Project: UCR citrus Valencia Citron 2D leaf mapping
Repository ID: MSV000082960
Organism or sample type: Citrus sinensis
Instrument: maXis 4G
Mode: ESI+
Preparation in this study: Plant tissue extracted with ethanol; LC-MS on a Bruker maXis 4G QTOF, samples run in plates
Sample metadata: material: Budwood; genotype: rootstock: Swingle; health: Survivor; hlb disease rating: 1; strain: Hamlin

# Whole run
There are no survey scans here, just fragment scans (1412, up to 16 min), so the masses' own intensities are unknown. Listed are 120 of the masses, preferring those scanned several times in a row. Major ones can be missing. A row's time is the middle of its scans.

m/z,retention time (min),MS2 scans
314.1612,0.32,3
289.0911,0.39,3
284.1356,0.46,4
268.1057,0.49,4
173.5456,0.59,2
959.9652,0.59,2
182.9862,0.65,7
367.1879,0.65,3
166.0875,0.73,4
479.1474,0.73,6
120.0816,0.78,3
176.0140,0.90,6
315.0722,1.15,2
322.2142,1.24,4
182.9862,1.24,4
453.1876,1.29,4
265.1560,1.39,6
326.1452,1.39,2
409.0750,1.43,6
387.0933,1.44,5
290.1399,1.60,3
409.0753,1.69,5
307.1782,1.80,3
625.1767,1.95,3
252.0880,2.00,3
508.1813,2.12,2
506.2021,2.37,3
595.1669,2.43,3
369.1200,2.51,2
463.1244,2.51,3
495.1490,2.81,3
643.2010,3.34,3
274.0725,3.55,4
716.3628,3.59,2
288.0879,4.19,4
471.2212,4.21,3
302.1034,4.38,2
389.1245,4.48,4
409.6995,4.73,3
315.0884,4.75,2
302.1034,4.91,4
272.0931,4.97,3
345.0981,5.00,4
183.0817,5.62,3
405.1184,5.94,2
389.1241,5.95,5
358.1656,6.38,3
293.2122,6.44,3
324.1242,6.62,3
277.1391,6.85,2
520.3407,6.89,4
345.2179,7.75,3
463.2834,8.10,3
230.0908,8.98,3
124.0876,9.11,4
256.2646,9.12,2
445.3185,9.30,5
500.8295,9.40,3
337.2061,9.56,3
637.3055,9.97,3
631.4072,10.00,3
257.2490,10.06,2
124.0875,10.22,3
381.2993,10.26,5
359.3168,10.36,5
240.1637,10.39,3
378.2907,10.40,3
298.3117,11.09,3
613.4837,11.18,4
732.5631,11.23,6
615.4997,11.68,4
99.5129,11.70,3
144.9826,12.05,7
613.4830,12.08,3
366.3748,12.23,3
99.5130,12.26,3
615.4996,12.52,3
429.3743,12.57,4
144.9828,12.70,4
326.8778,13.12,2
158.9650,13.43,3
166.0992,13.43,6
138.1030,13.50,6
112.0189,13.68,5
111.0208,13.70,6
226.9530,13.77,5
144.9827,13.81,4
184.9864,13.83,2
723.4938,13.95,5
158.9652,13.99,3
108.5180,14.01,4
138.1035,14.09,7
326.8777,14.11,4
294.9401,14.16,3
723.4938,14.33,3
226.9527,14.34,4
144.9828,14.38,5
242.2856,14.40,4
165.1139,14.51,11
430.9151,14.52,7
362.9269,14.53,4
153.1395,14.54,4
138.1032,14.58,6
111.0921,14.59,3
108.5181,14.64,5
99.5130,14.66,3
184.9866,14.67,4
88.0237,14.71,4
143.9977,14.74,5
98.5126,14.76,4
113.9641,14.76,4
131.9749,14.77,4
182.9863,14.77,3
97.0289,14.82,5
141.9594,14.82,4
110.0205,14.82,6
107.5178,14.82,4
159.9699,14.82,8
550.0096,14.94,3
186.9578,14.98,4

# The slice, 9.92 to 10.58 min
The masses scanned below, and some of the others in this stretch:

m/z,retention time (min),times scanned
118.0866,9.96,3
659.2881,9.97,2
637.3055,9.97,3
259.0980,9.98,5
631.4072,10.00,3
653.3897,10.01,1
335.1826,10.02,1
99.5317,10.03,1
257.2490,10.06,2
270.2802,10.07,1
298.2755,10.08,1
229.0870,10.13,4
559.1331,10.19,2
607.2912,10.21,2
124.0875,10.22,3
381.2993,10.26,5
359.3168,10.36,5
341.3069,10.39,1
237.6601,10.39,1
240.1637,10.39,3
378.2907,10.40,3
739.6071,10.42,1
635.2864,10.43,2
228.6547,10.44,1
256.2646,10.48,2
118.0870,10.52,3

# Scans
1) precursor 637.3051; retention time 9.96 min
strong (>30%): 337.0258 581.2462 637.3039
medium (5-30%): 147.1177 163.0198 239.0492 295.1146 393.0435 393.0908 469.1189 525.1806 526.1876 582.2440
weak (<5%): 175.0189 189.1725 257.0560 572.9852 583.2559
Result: Tentative composition C33H51O8P2+.
Possible structures for C33H50O8P2 [M+H]+ (probability):
  CC(C)(C)c1ccc(OP2(=O)OCC3(CO2)COP(=O)(Oc2ccc(C(C)(C)C)cc2C(C)(C)C)OC3)c(C(C)(C)C)c1: 0.47
  not listed: 0.53
Peaks:
  147.1177 C11H15+
  257.0560 C11H14O5P+
  469.1189 C21H27O8P2+
  525.1806 C25H35O8P2+
  581.2462 C29H43O8P2+
  583.2559 C29H45O8P2+
  637.3039 precursor

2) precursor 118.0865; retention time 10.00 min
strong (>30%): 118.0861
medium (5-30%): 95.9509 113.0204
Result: Composition C5H12NO2+; not identified further. This scan alone may not settle the call.

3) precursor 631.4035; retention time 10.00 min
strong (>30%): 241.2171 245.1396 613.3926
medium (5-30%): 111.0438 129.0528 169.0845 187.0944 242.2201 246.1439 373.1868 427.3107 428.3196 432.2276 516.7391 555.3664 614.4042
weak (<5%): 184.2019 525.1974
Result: Ion C33H59O11+, likely [M+H]+ of C33H58O11; structure open. Another ion of the same compound would help confirm this.
Peaks:
  111.0438 C6H7O2+
  169.0845 C9H13O3+
  241.2171 C15H29O2+
  245.1396 C12H21O5+
  373.1868 C18H29O8+
  613.3926 C33H57O10+

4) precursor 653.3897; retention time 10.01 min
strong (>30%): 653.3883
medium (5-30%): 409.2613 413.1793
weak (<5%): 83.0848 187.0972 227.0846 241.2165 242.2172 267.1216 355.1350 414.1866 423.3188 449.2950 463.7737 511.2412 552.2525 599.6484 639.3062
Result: Appears at about the same time as scan 3, and the two masses fit one molecule, C33H58O11, as [M+H]+ there and [M+Na]+ here. The ion is then C33H58NaO11+.
Peaks:
  83.0848 C6H11+
  187.0972 C9H15O4+
  241.2165 C15H29O2+
  409.2613 C23H37O6+
  653.3883 precursor

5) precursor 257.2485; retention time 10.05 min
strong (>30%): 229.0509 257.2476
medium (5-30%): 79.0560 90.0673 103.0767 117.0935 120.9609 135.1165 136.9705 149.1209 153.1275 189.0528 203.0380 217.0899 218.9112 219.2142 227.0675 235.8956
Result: Tentative composition C16H33O2+. This scan alone may not settle the call.

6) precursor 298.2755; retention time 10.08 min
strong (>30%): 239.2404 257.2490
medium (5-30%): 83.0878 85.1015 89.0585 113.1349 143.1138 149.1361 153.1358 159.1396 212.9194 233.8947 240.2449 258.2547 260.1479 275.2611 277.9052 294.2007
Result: Tentative composition C18H36NO2+.

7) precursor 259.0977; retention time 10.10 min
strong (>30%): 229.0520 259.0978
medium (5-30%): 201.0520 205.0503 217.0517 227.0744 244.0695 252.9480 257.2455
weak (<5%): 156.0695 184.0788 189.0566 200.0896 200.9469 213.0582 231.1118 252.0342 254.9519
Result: Tentative composition C15H15O4+.

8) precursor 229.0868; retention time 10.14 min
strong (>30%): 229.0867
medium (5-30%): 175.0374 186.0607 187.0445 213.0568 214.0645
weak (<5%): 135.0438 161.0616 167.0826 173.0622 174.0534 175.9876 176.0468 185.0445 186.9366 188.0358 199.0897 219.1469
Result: Tentative composition C14H13O3+.

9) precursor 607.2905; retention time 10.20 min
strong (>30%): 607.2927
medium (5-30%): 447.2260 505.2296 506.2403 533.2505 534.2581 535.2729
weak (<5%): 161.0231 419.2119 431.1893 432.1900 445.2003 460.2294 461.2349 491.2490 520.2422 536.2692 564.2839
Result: Ion C36H39N4O5+, likely [M+H]+ of C36H38N4O5; structure open. Likely class: Tetrapyrroles and derivatives. This scan alone may not settle the call.
Peaks:
  161.0231 C9H5O3+
  419.2119 C29H27N2O+
  431.1893 C28H23N4O+
  432.1900 C25H26N3O4+
  447.2260 C27H31N2O4+
  460.2294 C32H30NO2+
  461.2349 C30H29N4O+
  491.2490 C29H35N2O5+
  506.2403 C32H32N3O3+
  533.2505 C33H33N4O3+
  535.2729 C33H35N4O3+
  564.2839 C35H38N3O4+
  607.2927 precursor

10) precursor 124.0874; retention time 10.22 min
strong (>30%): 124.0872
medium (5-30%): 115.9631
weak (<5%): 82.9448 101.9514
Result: Tentative composition C6H10N3+. This scan alone may not settle the call.

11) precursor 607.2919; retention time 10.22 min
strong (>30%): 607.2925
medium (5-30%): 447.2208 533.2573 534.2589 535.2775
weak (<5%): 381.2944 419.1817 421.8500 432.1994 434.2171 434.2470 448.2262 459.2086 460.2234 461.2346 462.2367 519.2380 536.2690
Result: Ion C36H39N4O5+, likely [M+H]+ of C36H38N4O5; structure open. Likely class: Tetrapyrroles and derivatives.
Peaks:
  432.1994 C30H26NO2+
  447.2208 C29H27N4O+
  459.2086 C31H27N2O2+
  461.2346 C30H29N4O+
  462.2367 C27H32N3O4+
  519.2380 C32H31N4O3+
  533.2573 C33H33N4O3+
  534.2589 C35H36NO4+
  607.2925 precursor

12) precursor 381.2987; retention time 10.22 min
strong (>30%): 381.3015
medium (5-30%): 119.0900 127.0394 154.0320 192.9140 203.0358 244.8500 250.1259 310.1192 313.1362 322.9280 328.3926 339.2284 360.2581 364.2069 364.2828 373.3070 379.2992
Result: Tentative composition C23H41O4+. This scan alone may not settle the call.

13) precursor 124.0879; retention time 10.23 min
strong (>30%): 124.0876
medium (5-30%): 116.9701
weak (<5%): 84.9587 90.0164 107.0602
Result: Tentative composition C6H10N3+. This scan alone may not settle the call.

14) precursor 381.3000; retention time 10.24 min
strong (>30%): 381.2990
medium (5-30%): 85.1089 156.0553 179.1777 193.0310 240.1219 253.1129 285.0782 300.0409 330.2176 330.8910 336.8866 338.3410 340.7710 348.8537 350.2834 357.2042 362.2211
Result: Tentative composition C23H41O4+. This scan alone may not settle the call.

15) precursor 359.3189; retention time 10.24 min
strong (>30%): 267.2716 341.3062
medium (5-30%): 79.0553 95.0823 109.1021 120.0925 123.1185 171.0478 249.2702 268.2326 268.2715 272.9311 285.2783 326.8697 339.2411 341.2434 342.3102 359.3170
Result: Composition C21H43O4+; not identified further. This scan alone may not settle the call. Much of the strong signal is not assigned to this ion.

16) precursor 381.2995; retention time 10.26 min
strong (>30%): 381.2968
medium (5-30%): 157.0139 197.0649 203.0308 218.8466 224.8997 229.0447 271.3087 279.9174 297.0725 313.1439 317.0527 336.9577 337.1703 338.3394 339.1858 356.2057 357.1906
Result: Tentative composition C23H41O4+. This scan alone may not settle the call. Much of the strong signal is not assigned to this ion.

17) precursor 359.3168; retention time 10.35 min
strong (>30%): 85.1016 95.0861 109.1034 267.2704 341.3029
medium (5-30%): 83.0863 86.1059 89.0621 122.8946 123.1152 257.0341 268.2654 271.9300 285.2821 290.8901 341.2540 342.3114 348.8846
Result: Ion C21H43O4+, likely [M+H]+ of C21H42O4; structure open. This scan alone may not settle the call.
Peaks:
  83.0863 C6H11+
  85.1016 C6H13+
  95.0861 C7H11+
  267.2704 C18H35O+
  341.3029 C21H41O3+

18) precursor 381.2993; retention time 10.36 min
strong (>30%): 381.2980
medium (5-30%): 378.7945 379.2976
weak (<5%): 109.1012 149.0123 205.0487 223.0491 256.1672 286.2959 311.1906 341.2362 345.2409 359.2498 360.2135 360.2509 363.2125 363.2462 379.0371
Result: Tentative composition C21H42NaO4+. Another ion of the same compound would help confirm this.

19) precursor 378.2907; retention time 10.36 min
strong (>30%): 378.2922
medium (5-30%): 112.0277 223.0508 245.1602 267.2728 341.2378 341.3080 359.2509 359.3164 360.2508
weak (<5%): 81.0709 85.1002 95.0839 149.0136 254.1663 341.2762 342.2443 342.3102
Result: Small ions: 85.1002 C6H13+, 81.0709 C6H9+.

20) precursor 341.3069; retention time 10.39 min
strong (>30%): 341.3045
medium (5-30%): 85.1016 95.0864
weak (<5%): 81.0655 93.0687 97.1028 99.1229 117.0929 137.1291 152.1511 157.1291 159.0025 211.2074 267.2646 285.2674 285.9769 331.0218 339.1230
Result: Tentative composition C21H41O3+. This scan alone may not settle the call.

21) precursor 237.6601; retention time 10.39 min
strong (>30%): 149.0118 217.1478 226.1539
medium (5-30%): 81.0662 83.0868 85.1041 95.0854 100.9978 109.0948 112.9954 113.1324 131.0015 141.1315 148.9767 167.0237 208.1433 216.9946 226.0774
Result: No annotation.

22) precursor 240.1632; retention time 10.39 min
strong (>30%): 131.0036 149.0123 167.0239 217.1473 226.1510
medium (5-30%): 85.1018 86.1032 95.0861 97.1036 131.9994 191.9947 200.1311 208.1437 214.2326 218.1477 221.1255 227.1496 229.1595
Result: Unassigned.

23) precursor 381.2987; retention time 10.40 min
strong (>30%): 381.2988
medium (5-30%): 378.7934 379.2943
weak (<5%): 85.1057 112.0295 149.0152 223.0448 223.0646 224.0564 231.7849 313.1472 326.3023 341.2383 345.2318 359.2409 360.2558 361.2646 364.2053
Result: Composition C21H42NaO4+; not identified further. Another ion of the same compound would help confirm this.

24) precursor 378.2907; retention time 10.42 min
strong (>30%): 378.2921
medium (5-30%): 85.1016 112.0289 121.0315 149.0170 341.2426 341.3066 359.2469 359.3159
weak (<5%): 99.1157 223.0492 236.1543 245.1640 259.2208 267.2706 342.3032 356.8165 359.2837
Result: Small ions: 99.1157 C7H15+, 85.1016 C6H13+.

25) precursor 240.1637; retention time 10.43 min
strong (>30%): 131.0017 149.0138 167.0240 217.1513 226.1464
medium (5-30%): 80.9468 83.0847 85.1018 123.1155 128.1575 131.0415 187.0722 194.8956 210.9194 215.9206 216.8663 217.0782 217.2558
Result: No annotation.

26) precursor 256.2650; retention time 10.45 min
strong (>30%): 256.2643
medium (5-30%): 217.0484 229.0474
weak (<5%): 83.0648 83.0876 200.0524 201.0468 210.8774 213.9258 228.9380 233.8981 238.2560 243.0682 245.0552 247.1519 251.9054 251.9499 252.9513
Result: Tentative composition C16H34NO+. This scan alone may not settle the call.

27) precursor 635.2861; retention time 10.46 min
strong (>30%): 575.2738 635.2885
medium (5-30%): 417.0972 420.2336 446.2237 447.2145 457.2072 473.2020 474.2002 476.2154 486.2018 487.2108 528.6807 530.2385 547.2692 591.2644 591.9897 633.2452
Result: Tentative composition C34H44NaO10+. This scan alone may not settle the call.

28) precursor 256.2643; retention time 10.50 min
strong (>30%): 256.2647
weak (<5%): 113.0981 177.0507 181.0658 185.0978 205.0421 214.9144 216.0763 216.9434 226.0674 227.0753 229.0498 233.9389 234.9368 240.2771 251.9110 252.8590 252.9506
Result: Tentative composition C16H34NO+. This scan alone may not settle the call.

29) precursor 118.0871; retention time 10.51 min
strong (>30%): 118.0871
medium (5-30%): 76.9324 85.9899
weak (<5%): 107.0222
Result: Tentative composition C5H12NO2+. This scan alone may not settle the call.

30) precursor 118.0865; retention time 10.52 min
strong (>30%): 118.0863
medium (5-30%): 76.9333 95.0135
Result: Composition C5H12NO2+; not identified further. This scan alone may not settle the call.

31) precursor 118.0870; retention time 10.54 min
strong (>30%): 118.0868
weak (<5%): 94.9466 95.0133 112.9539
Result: Tentative composition C5H12NO2+.

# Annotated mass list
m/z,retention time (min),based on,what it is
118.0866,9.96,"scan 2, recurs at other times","probably C5H12NO2+ (perhaps background, or a peak's tail)"
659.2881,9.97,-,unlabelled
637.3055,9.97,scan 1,tentatively C33H51O8P2+
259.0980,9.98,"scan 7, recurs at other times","tentatively C15H15O4+ (perhaps background, or a peak's tail)"
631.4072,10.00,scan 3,probably C33H58O11 [M+H]+
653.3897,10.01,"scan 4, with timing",probably [M+Na]+ of the molecule that gives 631.4072 (C33H58O11)
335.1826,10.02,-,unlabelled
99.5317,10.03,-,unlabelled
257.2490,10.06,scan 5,tentatively C16H33O2+
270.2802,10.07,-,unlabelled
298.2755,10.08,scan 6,tentatively C18H36NO2+
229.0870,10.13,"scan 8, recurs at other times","tentatively C14H13O3+ (perhaps background, or a peak's tail)"
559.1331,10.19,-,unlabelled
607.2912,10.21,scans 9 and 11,probably C36H38N4O5 [M+H]+
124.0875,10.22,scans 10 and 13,tentatively C6H10N3+
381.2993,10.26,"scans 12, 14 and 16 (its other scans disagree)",tentatively C23H41O4+
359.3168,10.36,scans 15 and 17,probably C21H42O4 [M+H]+
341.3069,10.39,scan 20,tentatively C21H41O3+
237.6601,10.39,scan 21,unlabelled
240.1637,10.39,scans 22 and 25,unlabelled
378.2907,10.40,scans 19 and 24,unlabelled
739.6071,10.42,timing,probably [2M+Na]+ of the molecule that gives 359.3168 (C21H42O4)
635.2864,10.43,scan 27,tentatively C34H44NaO10+
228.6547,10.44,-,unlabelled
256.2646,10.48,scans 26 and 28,tentatively C16H34NO+
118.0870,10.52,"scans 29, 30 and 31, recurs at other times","tentatively C5H12NO2+ (perhaps background, or a peak's tail)"

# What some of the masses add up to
- At 10.00 min, 2 masses probably come from one molecule, C33H58O11: 631.4072 [M+H]+ and 653.3897 [M+Na]+.
- At 10.36 min, 2 masses probably come from one molecule, C21H42O4: 359.3168 [M+H]+ and 739.6071 [2M+Na]+.